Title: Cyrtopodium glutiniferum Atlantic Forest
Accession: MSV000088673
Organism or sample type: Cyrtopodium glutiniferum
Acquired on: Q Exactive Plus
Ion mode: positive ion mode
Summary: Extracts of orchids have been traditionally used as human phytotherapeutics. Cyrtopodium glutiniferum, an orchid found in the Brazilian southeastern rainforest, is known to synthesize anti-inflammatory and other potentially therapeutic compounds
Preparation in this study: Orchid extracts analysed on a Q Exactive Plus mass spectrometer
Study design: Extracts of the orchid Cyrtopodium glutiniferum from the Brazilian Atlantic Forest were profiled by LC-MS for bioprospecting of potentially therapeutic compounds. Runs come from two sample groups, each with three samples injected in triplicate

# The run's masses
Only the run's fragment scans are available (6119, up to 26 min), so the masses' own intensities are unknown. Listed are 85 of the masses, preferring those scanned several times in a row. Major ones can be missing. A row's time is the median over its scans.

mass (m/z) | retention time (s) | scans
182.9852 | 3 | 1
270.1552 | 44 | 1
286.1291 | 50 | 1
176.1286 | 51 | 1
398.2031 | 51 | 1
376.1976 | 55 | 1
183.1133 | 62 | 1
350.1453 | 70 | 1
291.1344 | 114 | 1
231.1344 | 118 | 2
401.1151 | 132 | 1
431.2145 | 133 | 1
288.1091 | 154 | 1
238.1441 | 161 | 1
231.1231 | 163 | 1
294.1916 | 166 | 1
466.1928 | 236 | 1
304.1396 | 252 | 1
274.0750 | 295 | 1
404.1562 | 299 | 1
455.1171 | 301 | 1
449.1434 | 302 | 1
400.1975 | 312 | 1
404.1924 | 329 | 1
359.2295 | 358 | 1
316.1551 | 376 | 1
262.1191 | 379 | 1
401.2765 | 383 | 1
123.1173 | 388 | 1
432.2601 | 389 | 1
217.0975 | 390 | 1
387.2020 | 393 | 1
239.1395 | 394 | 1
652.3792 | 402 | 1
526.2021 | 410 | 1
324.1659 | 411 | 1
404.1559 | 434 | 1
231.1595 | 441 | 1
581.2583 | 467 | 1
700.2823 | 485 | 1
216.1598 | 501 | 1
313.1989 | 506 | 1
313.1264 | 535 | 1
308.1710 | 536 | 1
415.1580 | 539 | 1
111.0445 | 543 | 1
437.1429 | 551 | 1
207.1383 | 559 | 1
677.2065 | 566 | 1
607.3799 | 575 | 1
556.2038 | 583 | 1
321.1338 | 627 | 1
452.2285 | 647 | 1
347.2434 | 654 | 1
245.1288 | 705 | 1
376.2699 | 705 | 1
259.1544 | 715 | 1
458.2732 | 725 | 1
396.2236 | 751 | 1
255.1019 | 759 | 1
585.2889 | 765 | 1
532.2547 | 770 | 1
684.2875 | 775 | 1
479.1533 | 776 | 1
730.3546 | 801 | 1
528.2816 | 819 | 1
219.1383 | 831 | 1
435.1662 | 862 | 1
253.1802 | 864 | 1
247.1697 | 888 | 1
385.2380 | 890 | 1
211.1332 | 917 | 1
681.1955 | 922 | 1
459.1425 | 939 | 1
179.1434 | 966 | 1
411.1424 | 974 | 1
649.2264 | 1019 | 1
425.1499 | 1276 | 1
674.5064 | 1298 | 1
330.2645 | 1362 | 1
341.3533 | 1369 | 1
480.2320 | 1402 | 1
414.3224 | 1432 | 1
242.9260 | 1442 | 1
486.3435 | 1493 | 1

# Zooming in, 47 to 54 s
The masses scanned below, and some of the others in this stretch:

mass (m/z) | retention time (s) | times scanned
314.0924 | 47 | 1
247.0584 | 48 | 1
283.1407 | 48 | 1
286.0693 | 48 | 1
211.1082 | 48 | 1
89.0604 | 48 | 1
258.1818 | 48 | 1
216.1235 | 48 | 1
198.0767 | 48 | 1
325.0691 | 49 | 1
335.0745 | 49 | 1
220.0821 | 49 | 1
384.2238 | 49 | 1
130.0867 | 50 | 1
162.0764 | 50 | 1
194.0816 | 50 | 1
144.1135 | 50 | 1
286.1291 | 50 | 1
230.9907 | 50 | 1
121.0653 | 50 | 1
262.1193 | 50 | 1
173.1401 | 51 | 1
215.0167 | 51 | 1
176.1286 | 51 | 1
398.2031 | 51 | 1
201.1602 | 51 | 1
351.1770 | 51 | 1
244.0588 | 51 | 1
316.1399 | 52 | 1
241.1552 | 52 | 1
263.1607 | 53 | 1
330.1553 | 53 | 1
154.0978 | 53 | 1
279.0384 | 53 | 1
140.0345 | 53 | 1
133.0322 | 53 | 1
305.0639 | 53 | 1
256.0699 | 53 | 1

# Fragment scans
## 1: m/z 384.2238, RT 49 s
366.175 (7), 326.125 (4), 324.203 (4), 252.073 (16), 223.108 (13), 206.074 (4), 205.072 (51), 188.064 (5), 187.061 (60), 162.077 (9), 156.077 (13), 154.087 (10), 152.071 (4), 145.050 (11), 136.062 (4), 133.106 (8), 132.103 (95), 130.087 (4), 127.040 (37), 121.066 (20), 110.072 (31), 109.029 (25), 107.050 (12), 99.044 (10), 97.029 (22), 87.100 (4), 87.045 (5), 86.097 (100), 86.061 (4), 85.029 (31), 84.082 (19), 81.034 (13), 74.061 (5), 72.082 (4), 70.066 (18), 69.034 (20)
Low-mass fragments fit 132.103 C6H14NO2+, 127.040 C6H7O3+, 110.072 C5H8N3+, 86.097 C5H12N+, 85.029 C4H5O2+. Often a marker: 110.072 (histidine immonium), 86.097 (leucine or isoleucine immonium); isomers are possible.

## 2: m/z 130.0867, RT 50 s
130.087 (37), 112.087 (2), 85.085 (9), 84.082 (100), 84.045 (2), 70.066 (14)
Peaks explained: 84.082 C5H10N+, 70.066 C4H8N+. Likely formula C6H11NO2 ([M+H]+, ion C6H12NO2+). (p = 0.98). Likely class: Carboxylic acids and derivatives.
Possible structures for C6H11NO2 [M+H]+ (probability): Pipecolic acid, O=C(O)C1CCCCN1 (0.31) | none of these (0.69)

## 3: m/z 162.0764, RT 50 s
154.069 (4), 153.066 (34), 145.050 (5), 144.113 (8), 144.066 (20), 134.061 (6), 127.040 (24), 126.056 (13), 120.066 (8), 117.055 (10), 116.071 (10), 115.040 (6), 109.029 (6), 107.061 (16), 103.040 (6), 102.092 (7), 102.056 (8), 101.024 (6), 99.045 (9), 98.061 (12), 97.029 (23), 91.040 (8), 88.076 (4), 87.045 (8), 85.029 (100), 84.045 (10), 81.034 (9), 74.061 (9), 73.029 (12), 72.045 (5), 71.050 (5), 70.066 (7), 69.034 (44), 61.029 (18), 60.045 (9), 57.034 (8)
Fragment formulas: 144.066 C6H10NO3+, 127.040 C6H7O3+, 97.029 C5H5O2+, 85.029 C4H5O2+, 69.034 C4H5O+, 61.029 C2H5O2+. Ion formula C6H12NO4+; adduct and structure open. (p = 1.00)

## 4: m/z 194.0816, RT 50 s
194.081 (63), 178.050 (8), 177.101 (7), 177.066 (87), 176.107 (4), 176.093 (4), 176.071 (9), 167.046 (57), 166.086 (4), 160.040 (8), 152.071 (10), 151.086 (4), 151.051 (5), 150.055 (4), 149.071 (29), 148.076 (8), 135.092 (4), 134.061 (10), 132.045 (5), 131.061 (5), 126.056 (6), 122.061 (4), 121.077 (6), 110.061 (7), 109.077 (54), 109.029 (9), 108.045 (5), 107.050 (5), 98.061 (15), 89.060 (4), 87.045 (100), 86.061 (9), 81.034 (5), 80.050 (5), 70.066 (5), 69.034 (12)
Mass differences fit C2H2O to 152.071. Assigned ions: 98.061 C5H8NO+, 87.045 C4H7O2+. Likely formula C10H11NO3 ([M+H]+, ion C10H12NO3+). Some main peaks are unassigned, so the spectrum may be mixed.

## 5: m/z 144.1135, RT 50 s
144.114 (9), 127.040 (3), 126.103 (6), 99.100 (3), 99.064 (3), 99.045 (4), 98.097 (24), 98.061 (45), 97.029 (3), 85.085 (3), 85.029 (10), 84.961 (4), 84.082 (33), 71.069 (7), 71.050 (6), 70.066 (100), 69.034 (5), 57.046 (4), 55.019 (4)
Peaks explained: 126.103 C6H12N3+, 98.061 C5H8NO+, 84.082 C5H10N+, 70.066 C4H8N+. Likely formula C6H13N3O ([M+H]+, ion C6H14N3O+). (p = 0.75)

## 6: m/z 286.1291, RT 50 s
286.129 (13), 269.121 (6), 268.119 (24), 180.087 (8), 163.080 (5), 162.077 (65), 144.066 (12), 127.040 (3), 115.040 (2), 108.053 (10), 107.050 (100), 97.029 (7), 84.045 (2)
Fragment formulas: 268.119 C13H18NO5+, 162.077 C6H12NO4+, 144.066 C6H10NO3+, 107.050 C7H7O+. Likely formula C13H19NO6 ([M+H]+, ion C13H20NO6+). (p = 0.98) Likely class: Phenols.

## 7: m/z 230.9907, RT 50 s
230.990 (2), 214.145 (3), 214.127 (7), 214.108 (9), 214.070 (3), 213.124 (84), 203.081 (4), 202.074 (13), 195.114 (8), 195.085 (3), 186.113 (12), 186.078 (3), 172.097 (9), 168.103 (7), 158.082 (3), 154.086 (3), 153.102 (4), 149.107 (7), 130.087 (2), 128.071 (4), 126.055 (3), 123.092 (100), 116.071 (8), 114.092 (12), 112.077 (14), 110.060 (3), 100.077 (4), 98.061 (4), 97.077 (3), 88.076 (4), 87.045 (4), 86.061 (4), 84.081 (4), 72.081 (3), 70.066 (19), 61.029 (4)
Unknown.

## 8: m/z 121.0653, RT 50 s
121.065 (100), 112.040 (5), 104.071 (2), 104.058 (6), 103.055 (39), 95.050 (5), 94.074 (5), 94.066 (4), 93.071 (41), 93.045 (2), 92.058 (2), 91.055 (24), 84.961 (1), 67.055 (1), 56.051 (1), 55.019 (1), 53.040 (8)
Fragment formulas: 103.055 C8H7+, 95.050 C6H7O+, 93.071 C7H9+, 91.055 C7H7+, 53.040 C4H5+. Ion formula C8H9O+; adduct and structure open. (p = 1.00)

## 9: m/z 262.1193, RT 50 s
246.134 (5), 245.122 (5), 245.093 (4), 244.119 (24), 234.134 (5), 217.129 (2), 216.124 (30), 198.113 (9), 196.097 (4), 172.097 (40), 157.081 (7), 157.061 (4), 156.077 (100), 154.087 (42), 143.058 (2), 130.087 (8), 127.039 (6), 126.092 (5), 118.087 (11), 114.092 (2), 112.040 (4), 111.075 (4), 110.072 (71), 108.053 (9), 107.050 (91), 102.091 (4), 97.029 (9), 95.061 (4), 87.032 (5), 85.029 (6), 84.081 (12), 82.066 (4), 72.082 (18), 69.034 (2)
Assigned ions: 156.077 C6H10N3O2+, 154.087 C8H12NO2+, 110.072 C5H8N3+, 107.050 C7H7O+. Tentatively O=C(O)C(Cc1cnc[nH]1)NCc1ccc(O)cc1 (C13H15N3O3, [M+H]+). (p = 0.56). Likely class: Carboxylic acids and derivatives.
Possible structures for C13H15N3O3 [M+H]+ (probability): O=C(O)C(Cc1cnc[nH]1)NCc1ccc(O)cc1 (0.56) | O=C(O)C(Cc1cnc[nH]1)NCc1ccccc1O (0.09) | none of these (0.35)

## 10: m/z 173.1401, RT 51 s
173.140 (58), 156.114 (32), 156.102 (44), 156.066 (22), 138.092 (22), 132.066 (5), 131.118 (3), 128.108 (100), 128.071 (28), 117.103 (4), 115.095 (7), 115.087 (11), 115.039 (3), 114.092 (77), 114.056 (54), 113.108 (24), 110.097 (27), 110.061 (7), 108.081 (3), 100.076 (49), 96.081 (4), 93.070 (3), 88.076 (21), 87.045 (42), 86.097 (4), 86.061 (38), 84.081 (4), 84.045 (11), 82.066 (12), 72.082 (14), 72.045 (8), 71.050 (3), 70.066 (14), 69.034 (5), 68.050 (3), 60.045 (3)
Mass differences fit NH3 to 156.114. Fragment formulas: 114.092 C6H12NO+, 100.076 C5H10NO+. Ion formula probably C7H17N4O+.

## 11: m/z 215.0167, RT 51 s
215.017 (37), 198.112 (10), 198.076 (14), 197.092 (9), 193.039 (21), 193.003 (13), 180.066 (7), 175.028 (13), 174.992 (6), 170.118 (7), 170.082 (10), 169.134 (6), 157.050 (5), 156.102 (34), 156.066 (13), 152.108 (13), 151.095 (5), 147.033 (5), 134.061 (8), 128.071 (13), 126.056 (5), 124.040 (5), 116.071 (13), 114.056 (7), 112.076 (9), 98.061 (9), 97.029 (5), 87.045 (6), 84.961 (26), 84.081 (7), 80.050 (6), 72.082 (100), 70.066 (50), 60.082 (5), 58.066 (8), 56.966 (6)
Low-mass fragments fit 87.045 C4H7O2+.

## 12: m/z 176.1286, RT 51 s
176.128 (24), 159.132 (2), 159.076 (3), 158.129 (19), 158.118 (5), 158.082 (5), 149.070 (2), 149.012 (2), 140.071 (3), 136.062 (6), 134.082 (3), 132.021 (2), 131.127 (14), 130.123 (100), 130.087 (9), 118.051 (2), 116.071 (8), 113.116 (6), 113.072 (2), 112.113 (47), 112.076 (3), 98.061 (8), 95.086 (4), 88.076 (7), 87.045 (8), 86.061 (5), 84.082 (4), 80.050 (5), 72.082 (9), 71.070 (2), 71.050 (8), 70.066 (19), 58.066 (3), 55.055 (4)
Assigned ions: 130.123 C7H16NO+, 130.087 C6H12NO2+, 112.113 C7H14N+, 70.066 C4H8N+. Likely formula C8H17NO3 ([M+H]+, ion C8H18NO3+). (p = 0.99). Likely class: Carboxylic acids and derivatives.
Possible structures for C8H17NO3 [M+H]+ (probability): 2-(2-hydroxypropylamino)pentanoic acid, CCCC(NCC(C)O)C(=O)O (0.42) | 2-(2-hydroxypropylamino)-3-methylbutanoic acid, CC(O)CNC(C(=O)O)C(C)C (0.11) | 2-(2-hydroxybutylamino)butanoic acid, CCC(O)CNC(CC)C(=O)O (0.03) | none of these (0.44)

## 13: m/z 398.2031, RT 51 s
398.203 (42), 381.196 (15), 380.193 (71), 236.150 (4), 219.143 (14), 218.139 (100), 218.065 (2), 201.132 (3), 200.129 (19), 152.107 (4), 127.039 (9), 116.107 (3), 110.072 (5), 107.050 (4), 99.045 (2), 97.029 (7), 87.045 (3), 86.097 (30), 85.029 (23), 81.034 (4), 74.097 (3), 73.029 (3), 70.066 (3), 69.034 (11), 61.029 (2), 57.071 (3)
Peaks explained: 380.193 C16H30NO9+, 218.139 C10H20NO4+, 86.097 C5H12N+. Likely formula C16H31NO10 ([M+H]+, ion C16H32NO10+). (p = 0.97) Likely class: Organooxygen compounds.

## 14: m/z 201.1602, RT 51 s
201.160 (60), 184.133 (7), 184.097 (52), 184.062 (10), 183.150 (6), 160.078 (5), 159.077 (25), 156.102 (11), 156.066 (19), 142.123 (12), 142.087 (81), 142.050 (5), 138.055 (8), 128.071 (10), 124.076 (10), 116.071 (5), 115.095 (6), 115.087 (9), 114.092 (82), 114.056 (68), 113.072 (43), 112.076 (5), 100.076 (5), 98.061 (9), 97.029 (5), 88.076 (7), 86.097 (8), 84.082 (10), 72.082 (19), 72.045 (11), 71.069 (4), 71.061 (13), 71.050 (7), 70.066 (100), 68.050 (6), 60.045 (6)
Peaks explained: 114.092 C6H12NO+, 70.066 C4H8N+. Likely formula C10H20N2O2 ([M+H]+, ion C10H21N2O2+). (p = 0.82)

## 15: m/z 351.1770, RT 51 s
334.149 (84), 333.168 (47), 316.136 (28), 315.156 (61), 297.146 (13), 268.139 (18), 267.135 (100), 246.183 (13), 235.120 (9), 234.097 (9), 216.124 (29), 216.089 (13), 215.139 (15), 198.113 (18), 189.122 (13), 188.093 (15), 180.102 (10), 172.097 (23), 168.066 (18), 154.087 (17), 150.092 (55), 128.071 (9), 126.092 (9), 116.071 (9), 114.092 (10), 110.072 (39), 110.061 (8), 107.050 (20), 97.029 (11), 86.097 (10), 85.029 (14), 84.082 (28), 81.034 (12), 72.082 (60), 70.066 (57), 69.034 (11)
Mass differences fit H2O to 333.168, 2 H2O to 315.156, 3 H2O to 297.146. Low-mass fragments fit 150.092 C9H12NO+, 110.072 C5H8N3+, 84.082 C5H10N+, 72.082 C4H10N+, 70.066 C4H8N+. Often a marker: 110.072 (histidine immonium), 84.082 (lysine or pipecolate immonium), 70.066 (proline immonium); isomers are possible.

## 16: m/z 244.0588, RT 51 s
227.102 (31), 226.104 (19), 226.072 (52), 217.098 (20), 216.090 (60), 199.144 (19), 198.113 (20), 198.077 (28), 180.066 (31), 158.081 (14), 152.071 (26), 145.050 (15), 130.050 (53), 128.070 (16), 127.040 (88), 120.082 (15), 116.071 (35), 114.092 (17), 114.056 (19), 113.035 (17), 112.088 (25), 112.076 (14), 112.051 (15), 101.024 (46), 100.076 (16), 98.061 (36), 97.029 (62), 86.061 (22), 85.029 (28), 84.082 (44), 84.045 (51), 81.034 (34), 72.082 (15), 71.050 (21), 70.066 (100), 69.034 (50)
Low-mass fragments fit 130.050 C5H8NO3+, 127.040 C6H7O3+, 97.029 C5H5O2+, 84.045 C4H6NO+, 70.066 C4H8N+. Often a marker: 84.045 (glutamate or glutamine fragment), 70.066 (proline immonium); isomers are possible. Ranked ion formulas (unconfirmed): C6H15NO7P+ 0.32.

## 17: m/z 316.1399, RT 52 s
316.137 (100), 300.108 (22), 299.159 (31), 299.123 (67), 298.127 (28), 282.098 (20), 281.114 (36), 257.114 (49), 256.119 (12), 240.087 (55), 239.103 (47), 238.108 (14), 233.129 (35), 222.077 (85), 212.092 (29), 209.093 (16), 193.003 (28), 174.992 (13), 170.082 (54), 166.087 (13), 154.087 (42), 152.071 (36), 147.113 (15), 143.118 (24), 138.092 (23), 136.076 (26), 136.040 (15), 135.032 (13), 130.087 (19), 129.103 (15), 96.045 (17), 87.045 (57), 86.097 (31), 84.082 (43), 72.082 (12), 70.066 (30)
Mass differences fit C2H4O2 to 256.119, C6H10O4 to 170.082, C6H10O5 to 154.087, C6H12O6 to 136.076. Low-mass fragments fit 170.082 C8H12NO3+, 152.071 C8H10NO2+, 87.045 C4H7O2+, 86.097 C5H12N+, 84.082 C5H10N+. Often a marker: 86.097 (leucine or isoleucine immonium), 84.082 (lysine or pipecolate immonium); isomers are possible.

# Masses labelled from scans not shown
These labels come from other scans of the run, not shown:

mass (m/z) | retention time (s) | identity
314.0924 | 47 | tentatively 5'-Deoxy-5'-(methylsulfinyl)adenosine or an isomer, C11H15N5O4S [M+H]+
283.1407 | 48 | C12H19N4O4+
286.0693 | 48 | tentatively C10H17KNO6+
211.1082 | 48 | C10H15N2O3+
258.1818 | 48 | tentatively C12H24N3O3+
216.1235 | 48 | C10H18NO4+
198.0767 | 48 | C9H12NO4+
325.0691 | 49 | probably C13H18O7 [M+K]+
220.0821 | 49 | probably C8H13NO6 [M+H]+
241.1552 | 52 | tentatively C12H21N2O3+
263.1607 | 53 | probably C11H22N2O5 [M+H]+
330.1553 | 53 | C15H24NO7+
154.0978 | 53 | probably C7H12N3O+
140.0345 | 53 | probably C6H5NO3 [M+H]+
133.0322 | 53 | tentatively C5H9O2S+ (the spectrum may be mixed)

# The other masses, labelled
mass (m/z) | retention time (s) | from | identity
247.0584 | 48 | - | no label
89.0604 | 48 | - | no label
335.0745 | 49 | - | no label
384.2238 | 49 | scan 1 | no label
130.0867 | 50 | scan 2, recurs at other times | probably C6H11NO2 [M+H]+ (perhaps background, or a peak's tail)
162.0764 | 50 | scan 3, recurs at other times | C6H12NO4+ (perhaps background, or a peak's tail)
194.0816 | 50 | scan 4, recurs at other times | probably C10H11NO3 [M+H]+ (the spectrum may be mixed) (perhaps background, or a peak's tail)
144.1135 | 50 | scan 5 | probably C6H13N3O [M+H]+
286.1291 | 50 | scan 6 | probably C13H19NO6 [M+H]+
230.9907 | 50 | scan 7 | no label
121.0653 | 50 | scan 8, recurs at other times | C8H9O+ (perhaps background, or a peak's tail)
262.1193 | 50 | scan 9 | tentatively O=C(O)C(Cc1cnc[nH]1)NCc1ccc(O)cc1, C13H15N3O3 [M+H]+
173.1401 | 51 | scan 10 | tentatively C7H17N4O+
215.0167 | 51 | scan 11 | no label
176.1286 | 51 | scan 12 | probably C8H17NO3 [M+H]+
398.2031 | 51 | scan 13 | probably C16H31NO10 [M+H]+
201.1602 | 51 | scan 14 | probably C10H20N2O2 [M+H]+
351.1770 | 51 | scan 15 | no label
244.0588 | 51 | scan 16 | no label
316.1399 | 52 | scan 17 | no label
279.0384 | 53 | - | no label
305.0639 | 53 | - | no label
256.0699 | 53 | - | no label